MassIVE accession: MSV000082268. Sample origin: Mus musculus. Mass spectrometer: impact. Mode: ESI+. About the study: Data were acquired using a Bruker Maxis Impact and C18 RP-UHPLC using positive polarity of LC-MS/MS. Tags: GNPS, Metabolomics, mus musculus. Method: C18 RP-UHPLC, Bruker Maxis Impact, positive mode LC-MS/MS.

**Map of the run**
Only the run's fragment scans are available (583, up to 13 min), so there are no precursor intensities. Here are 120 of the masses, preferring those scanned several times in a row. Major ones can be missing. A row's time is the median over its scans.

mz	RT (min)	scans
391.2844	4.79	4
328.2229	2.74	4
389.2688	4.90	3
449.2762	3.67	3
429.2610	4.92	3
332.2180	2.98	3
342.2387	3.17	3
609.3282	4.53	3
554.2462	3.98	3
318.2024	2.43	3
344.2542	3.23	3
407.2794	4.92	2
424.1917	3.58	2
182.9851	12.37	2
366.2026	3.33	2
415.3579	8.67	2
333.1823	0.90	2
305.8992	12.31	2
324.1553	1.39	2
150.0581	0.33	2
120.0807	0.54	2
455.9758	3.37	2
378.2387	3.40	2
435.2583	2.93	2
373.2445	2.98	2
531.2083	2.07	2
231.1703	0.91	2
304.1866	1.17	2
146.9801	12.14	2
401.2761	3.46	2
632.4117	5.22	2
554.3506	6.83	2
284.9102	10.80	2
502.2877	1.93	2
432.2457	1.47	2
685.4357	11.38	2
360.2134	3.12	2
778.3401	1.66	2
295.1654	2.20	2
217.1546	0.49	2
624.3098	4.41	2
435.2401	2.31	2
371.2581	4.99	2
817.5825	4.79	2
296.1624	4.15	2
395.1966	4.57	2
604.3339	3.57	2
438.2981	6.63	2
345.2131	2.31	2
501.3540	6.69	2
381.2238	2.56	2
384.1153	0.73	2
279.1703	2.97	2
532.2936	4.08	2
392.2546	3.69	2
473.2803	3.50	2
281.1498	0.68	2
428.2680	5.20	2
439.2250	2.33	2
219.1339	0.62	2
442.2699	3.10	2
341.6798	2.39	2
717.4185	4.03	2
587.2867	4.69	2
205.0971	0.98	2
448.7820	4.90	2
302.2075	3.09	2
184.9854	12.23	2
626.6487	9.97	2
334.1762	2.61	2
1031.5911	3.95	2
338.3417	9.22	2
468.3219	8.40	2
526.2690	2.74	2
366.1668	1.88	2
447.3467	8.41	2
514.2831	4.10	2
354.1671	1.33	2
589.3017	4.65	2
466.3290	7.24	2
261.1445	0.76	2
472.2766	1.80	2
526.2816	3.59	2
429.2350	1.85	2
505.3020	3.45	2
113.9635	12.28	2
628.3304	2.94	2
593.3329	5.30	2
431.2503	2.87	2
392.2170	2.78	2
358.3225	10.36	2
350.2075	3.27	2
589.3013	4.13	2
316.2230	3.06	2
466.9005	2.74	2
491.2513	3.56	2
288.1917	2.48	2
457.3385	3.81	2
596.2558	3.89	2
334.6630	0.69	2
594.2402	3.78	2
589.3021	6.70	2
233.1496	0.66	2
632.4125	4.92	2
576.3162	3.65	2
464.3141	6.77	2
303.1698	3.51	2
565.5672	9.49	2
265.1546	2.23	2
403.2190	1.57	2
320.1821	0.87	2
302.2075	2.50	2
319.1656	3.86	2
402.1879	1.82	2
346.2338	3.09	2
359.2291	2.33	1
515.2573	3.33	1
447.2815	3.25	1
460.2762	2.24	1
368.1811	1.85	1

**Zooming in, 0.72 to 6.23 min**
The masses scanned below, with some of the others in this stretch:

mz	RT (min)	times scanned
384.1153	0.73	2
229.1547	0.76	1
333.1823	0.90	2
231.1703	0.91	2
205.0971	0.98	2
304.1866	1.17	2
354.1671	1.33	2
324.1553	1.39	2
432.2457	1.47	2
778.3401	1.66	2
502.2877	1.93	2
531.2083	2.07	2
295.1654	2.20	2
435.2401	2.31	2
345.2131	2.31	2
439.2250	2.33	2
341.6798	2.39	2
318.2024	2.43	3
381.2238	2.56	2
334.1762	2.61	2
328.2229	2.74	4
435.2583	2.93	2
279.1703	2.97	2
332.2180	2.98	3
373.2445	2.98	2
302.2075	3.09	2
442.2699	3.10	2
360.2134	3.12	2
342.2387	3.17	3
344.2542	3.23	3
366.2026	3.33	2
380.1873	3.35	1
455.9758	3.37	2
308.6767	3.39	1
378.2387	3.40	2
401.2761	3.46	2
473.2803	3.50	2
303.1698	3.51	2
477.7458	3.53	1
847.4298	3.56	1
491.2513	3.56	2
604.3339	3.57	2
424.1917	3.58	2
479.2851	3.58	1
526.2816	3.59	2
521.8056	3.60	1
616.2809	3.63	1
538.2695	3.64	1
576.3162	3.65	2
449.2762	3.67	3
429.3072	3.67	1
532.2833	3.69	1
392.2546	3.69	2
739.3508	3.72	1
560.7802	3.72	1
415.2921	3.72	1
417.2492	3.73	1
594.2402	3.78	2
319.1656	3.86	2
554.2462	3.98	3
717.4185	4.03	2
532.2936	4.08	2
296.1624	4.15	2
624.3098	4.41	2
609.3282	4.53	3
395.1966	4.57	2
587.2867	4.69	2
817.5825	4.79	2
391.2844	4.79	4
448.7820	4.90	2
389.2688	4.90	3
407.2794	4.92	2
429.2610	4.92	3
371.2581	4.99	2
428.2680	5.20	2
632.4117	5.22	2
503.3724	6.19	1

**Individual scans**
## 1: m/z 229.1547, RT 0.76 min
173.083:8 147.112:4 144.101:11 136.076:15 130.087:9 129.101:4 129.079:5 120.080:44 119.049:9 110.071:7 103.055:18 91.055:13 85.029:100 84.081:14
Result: C11H21N2O3+; most likely C11H20N2O3 as [M+H]+. No structure assigned. Confidence 0.78.
Peak assignments:
84.081 C5H10N+ loss of C6H11NO3
85.029 C4H5O2+ loss of C7H16N2O
91.055 C7H7+
103.055 C8H7+
119.049 C8H7O+
130.087 C6H12NO2+ loss of C5H9NO
136.076 C8H10NO+
144.101 C7H14NO2+ loss of C4H7NO

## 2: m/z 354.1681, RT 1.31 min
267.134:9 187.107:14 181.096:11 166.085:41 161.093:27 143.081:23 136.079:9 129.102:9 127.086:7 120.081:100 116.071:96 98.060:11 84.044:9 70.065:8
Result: Low-mass fragments fit 129.102 C6H13N2O+, 127.086 C6H11N2O+, 98.060 C5H8NO+, 70.065 C4H8N+.

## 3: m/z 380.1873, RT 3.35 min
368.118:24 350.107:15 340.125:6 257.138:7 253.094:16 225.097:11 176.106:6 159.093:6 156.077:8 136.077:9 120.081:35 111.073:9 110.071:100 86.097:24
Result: Low-mass fragments fit 156.077 C6H10N3O2+, 110.071 C5H8N3+, 86.097 C5H12N+. Often a marker: 110.071 (histidine immonium), 86.097 (leucine or isoleucine immonium); isomers are possible.

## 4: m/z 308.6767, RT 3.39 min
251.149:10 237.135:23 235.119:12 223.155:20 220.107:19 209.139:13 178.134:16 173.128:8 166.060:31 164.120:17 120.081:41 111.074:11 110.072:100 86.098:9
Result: No annotation.

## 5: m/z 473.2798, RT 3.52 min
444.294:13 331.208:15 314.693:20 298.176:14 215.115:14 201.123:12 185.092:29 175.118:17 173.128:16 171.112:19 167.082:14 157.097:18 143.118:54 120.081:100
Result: C22H41N4O5S+; most likely C22H40N4O5S as [M+H]+. No structure assigned. A better scan would help confirm this. Confidence 0.79.
Peak assignments:
143.118 C7H15N2O+
157.097 C7H13N2O2+
167.082 C8H11N2O2+
171.112 C8H15N2O2+
173.128 C8H17N2O2+
175.118 C6H15N4O2+
185.092 C8H13N2O3+
201.123 C9H17N2O3+
298.176 C14H24N3O4+ loss of C8H17NOS

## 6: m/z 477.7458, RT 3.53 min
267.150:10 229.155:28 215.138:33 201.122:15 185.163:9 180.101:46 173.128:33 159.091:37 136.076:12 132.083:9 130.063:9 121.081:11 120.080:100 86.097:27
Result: Low-mass fragments fit 173.128 C8H17N2O2+, 159.091 C10H11N2+, 136.076 C8H10NO+. Often a marker: 159.091 (tryptophan immonium); isomers are possible.

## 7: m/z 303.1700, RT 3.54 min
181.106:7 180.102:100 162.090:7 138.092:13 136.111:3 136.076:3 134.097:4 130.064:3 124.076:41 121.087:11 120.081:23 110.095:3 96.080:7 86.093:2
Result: Tentative composition C17H23N2O3+. Confidence 0.53.
Peak assignments:
96.080 C6H10N+
124.076 C7H10NO+ loss of C10H13NO2
138.092 C8H12NO+ loss of C9H11NO2
180.102 C10H14NO2+ loss of C7H9NO

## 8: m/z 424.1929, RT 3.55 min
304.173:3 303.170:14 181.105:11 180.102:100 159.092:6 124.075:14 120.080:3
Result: Low-mass fragments fit 159.092 C10H11N2+, 124.075 C7H10NO+.

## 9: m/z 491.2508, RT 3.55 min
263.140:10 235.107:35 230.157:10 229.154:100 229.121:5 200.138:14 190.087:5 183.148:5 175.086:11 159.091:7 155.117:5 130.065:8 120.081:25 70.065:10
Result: Tentative composition C24H35N4O7+. Confidence 0.88.
Peak assignments:
70.065 C4H8N+
130.065 C9H8N+
155.117 C8H15N2O+
159.091 C10H11N2+
175.086 C10H11N2O+
183.148 C10H19N2O+
190.087 C11H12NO2+
229.154 C11H21N2O3+
235.107 C12H15N2O3+

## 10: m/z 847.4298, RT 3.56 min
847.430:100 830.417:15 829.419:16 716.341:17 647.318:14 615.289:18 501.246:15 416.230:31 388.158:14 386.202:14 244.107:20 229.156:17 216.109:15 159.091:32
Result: Mass differences fit H2O to 829.419. Low-mass fragments fit 159.091 C10H11N2+. Often a marker: 159.091 (tryptophan immonium); isomers are possible.

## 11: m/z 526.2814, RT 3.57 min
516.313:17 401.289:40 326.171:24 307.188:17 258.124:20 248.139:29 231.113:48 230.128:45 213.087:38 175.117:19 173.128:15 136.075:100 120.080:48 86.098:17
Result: Low-mass fragments fit 173.128 C8H17N2O2+, 136.075 C8H10NO+. Often a marker: 136.075 (tyrosine immonium); isomers are possible.

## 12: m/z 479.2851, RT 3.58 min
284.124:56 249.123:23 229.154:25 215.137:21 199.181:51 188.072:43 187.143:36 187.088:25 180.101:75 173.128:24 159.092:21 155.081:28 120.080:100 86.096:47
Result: Low-mass fragments fit 159.092 C10H11N2+, 155.081 C7H11N2O2+, 86.096 C5H12N+. Often a marker: 159.092 (tryptophan immonium), 86.096 (leucine or isoleucine immonium); isomers are possible.

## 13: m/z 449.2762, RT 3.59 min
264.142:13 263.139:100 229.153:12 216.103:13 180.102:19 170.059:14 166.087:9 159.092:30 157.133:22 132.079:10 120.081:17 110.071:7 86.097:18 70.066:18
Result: C23H37N4O5+; most likely C23H36N4O5 as [M+H]+. No structure assigned. Confidence 0.91. Likely class: Polypeptides. A better scan would help confirm this.
Peak assignments:
86.097 C5H12N+
110.071 C5H8N3+
157.133 C8H17N2O+
159.092 C10H11N2+
166.087 C9H12NO2+
180.102 C10H14NO2+
229.153 C11H21N2O3+
263.139 C14H19N2O3+ loss of C9H18N2O2

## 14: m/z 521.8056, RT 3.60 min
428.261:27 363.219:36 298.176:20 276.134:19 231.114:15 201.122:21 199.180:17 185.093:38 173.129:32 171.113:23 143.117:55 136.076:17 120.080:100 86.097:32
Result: Low-mass fragments fit 171.113 C8H15N2O2+, 143.117 C7H15N2O+, 136.076 C8H10NO+. Often a marker: 136.076 (tyrosine immonium); isomers are possible.

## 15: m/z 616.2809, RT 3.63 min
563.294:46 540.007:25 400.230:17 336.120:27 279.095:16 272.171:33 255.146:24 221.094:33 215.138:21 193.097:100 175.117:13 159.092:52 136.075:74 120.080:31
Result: Low-mass fragments fit 159.092 C10H11N2+, 136.075 C8H10NO+. Often a marker: 159.092 (tryptophan immonium), 136.075 (tyrosine immonium); isomers are possible.

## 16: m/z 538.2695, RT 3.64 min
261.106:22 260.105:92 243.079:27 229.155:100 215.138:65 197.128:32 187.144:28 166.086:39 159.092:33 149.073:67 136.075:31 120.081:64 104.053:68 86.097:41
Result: C25H40N5O6S+; most likely C25H39N5O6S as [M+H]+. No structure assigned. Confidence 0.88. Likely class: Polypeptides.
Peak assignments:
104.053 C4H10NS+
136.075 C8H10NO+
149.073 C5H13N2OS+
159.092 C10H11N2+
166.086 C9H12NO2+
187.144 C9H19N2O2+
197.128 C10H17N2O2+
215.138 C10H19N2O3+
229.155 C11H21N2O3+

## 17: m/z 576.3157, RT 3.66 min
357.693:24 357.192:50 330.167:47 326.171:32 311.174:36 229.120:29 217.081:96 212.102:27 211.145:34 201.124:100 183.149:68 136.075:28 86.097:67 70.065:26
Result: Low-mass fragments fit 86.097 C5H12N+, 70.065 C4H8N+. Often a marker: 86.097 (leucine or isoleucine immonium), 70.065 (proline immonium); isomers are possible.

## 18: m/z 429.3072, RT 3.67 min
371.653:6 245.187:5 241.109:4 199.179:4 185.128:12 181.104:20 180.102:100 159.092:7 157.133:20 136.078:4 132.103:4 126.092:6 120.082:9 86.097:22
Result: C21H41N4O5+; most likely C21H40N4O5 as [M+H]+. No structure assigned. Confidence 0.93. Likely class: Polypeptides. A better scan would help confirm this.
Peak assignments:
86.097 C5H12N+
126.092 C7H12NO+
157.133 C8H17N2O+
159.092 C10H11N2+
180.102 C10H14NO2+
185.128 C9H17N2O2+
199.179 C11H23N2O+

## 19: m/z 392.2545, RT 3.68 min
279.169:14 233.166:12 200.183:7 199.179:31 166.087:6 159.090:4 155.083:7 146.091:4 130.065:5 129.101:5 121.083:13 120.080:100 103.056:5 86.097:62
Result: [M+H]+ of C21H33N3O4; a weak lead is Leu-Leu-Phe, CC(C)CC(N)C(=O)NC(CC(C)C)C(=O)NC(Cc1ccccc1)C(=O)O or something close to it. Confidence 0.52. Likely class: Polypeptides. A better scan would help confirm this.
Peak assignments:
86.097 C5H12N+
129.101 C6H13N2O+
130.065 C9H8N+
166.087 C9H12NO2+
199.179 C11H23N2O+ loss of C10H11NO3
279.169 C15H23N2O3+ loss of C6H11NO
Candidates for C21H33N3O4 [M+H]+, with the chance of each:
19% Leu-Leu-Phe, CC(C)CC(N)C(=O)NC(CC(C)C)C(=O)NC(Cc1ccccc1)C(=O)O
5% Ile-Leu-Phe, CCC(C)C(N)C(=O)NC(CC(C)C)C(=O)NC(Cc1ccccc1)C(=O)O
4% Leu-Ile-Phe, CCC(C)C(NC(=O)C(N)CC(C)C)C(=O)NC(Cc1ccccc1)C(=O)O
3% Ile-Ile-Phe, CCC(C)C(N)C(=O)NC(C(=O)NC(Cc1ccccc1)C(=O)O)C(C)CC
69% other

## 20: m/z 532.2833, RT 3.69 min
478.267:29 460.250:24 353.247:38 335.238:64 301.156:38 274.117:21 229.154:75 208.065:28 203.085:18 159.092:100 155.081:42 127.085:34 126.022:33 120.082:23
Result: Low-mass fragments fit 159.092 C10H11N2+. Often a marker: 159.092 (tryptophan immonium); isomers are possible.

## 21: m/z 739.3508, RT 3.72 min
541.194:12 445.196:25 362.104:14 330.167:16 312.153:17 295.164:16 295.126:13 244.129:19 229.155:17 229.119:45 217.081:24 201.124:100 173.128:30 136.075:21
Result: Tentative composition C33H51N6O13+. Confidence 0.52.
Peak assignments:
136.075 C6H8N4+•
173.128 C8H17N2O2+
217.081 C8H13N2O5+
229.155 C11H21N2O3+
244.129 C10H18N3O4+
295.164 C15H23N2O4+
330.167 C16H26O7+•
445.196 C23H29N2O7+
Candidates for C33H50N6O13 [M+H]+, with the chance of each:
22% CC(C)CC(NC(=O)C(N)CO)C(=O)NC(CCC(=O)O)C(=O)NC(CCC(=O)O)C(=O)NC(Cc1ccc(O)cc1)C(=O)NC(C(=O)O)C(C)C
78% other

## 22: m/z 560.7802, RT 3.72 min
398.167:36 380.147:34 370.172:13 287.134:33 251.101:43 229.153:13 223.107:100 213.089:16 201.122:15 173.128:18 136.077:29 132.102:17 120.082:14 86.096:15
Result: Low-mass fragments fit 173.128 C8H17N2O2+, 132.102 C6H14NO2+, 86.096 C5H12N+.

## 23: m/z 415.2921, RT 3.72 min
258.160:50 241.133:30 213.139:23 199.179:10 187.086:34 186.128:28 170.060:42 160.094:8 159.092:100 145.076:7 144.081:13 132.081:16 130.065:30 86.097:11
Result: C20H39N4O5+; most likely C20H38N4O5 as [M+H]+. No structure assigned. A better scan would help confirm this. Confidence 0.88.
Peak assignments:
86.097 C5H12N+
130.065 C9H8N+
132.081 C9H10N+
144.081 C10H10N+
145.076 C9H9N2+
159.092 C10H11N2+
170.060 C11H8NO+
186.128 C13H16N+
187.086 C11H11N2O+
199.179 C11H23N2O+
213.139 C14H17N2+

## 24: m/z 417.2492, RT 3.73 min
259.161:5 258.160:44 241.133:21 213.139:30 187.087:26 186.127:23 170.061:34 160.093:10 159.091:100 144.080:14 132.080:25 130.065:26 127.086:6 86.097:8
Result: [M+H]+ of C22H32N4O4; a weak lead is CCC(C)C(NC(=O)C(NC(=O)C(N)Cc1c[nH]c2ccccc12)C(C)C)C(=O)O or something close to it. Confidence 0.52.
Peak assignments:
86.097 C5H12N+
127.086 C6H11N2O+
130.065 C9H8N+
132.080 C9H10N+
144.080 C10H10N+
159.091 C10H11N2+
170.061 C11H8NO+
186.127 C13H16N+
187.087 C11H11N2O+
213.139 C14H17N2+
241.133 C15H17N2O+ loss of C7H16N2O3
258.160 C15H20N3O+ loss of C7H13NO3
Candidates for C22H32N4O4 [M+H]+, with the chance of each:
37% CCC(C)C(NC(=O)C(NC(=O)C(N)Cc1c[nH]c2ccccc12)C(C)C)C(=O)O
17% CC(C)CC(NC(=O)C(NC(=O)C(N)Cc1c[nH]c2ccccc12)C(C)C)C(=O)O
46% other

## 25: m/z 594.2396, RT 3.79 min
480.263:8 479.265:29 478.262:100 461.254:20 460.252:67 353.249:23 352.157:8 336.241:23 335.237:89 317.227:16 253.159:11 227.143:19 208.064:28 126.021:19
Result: C26H44NO10S2+; most likely C26H43NO10S2 as [M+H]+. No structure assigned.

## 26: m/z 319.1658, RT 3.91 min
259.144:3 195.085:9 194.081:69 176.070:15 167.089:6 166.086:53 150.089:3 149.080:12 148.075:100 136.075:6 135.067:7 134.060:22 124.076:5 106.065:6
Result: C17H23N2O4+; most likely C17H22N2O4 as [M+H]+. No structure assigned. Confidence 0.88.
Peak assignments:
106.065 C7H8N+
124.076 C7H10NO+ loss of C10H13NO3
134.060 C8H8NO+ loss of C9H15NO3
136.075 C8H10NO+ loss of C9H13NO3
148.075 C9H10NO+ loss of C8H13NO3
166.086 C9H12NO2+ loss of C8H11NO2
176.070 C10H10NO2+ loss of C7H13NO2
194.081 C10H12NO3+ loss of C7H11NO

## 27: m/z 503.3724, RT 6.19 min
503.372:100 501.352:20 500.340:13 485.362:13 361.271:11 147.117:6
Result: Tentative composition C31H51O5+.

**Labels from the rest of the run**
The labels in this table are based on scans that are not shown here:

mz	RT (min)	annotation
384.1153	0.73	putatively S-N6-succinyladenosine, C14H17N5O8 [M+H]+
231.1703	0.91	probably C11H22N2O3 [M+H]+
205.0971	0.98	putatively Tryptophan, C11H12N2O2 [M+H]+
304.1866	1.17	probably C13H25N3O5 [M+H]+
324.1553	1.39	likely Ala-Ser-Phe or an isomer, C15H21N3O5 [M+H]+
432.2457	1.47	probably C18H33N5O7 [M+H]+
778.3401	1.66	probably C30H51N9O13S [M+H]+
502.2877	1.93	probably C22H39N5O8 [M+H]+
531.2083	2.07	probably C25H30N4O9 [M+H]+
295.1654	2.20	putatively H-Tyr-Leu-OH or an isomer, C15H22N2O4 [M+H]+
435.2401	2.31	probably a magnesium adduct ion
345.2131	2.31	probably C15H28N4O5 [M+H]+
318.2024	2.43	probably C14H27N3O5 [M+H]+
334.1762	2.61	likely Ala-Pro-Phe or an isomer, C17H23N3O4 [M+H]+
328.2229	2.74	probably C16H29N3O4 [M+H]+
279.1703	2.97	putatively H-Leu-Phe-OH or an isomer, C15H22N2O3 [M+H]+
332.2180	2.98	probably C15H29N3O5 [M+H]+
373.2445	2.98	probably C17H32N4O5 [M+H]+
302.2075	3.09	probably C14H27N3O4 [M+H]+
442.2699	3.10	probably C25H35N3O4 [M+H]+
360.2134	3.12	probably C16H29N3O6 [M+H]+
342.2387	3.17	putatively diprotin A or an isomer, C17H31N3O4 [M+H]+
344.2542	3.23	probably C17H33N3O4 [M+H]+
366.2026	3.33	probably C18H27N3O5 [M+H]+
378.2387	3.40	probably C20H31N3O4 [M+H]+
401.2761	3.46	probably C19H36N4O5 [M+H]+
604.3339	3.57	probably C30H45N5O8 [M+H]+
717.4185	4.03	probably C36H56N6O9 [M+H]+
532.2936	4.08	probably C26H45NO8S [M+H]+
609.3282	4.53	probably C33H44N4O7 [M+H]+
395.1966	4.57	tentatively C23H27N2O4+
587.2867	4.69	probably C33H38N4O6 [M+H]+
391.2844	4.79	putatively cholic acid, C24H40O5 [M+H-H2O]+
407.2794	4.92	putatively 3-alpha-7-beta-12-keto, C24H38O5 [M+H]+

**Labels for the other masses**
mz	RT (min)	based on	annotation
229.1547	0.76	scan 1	probably C11H20N2O3 [M+H]+
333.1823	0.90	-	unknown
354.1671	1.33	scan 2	unknown
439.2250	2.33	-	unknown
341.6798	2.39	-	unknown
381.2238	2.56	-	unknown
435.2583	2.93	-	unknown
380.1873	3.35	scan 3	unknown
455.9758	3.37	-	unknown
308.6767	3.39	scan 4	unknown
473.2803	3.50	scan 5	probably C22H40N4O5S [M+H]+
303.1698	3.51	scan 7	tentatively C17H23N2O3+
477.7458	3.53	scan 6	unknown
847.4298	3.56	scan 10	unknown
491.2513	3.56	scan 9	tentatively C24H35N4O7+
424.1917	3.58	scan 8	unknown
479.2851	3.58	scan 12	unknown
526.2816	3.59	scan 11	unknown
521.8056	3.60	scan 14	unknown
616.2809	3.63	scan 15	unknown
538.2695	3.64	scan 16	probably C25H39N5O6S [M+H]+
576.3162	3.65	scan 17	unknown
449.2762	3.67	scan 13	probably C23H36N4O5 [M+H]+
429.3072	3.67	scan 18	probably C21H40N4O5 [M+H]+
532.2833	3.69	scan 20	unknown
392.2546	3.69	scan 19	tentatively Leu-Leu-Phe or an isomer, C21H33N3O4 [M+H]+
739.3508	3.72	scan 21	tentatively C33H51N6O13+
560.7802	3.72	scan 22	unknown
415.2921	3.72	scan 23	probably C20H38N4O5 [M+H]+
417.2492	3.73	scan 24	tentatively CCC(C)C(NC(=O)C(NC(=O)C(N)Cc1c[nH]c2ccccc12)C(C)C)C(=O)O or an isomer, C22H32N4O4 [M+H]+
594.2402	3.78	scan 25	probably C26H43NO10S2 [M+H]+
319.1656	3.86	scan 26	probably C17H22N2O4 [M+H]+
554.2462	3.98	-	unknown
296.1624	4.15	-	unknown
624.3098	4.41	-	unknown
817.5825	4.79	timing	probably [2M+H]+ of the molecule that gives 391.2844 (putatively cholic acid)
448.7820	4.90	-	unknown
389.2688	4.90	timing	probably [M+H-H2O]+ of the molecule that gives 407.2794 (putatively 3-alpha-7-beta-12-keto)
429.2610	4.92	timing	probably [M+Na]+ of the molecule that gives 407.2794 (putatively 3-alpha-7-beta-12-keto)
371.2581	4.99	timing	probably [M+H-2H2O]+ of the molecule that gives 407.2794 (putatively 3-alpha-7-beta-12-keto)
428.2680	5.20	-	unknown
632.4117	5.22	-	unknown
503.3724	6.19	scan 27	tentatively C31H51O5+

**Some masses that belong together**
- At 4.79 min, 2 masses probably come from one molecule, putatively cholic acid (C24H40O5): 391.2844 [M+H-H2O]+ and 817.5825 [2M+H]+.
- At 4.92 min, 4 masses probably come from one molecule, putatively 3-alpha-7-beta-12-keto (C24H38O5): 407.2794 [M+H]+, 429.2610 [M+Na]+, 389.2688 [M+H-H2O]+ and 371.2581 [M+H-2H2O]+.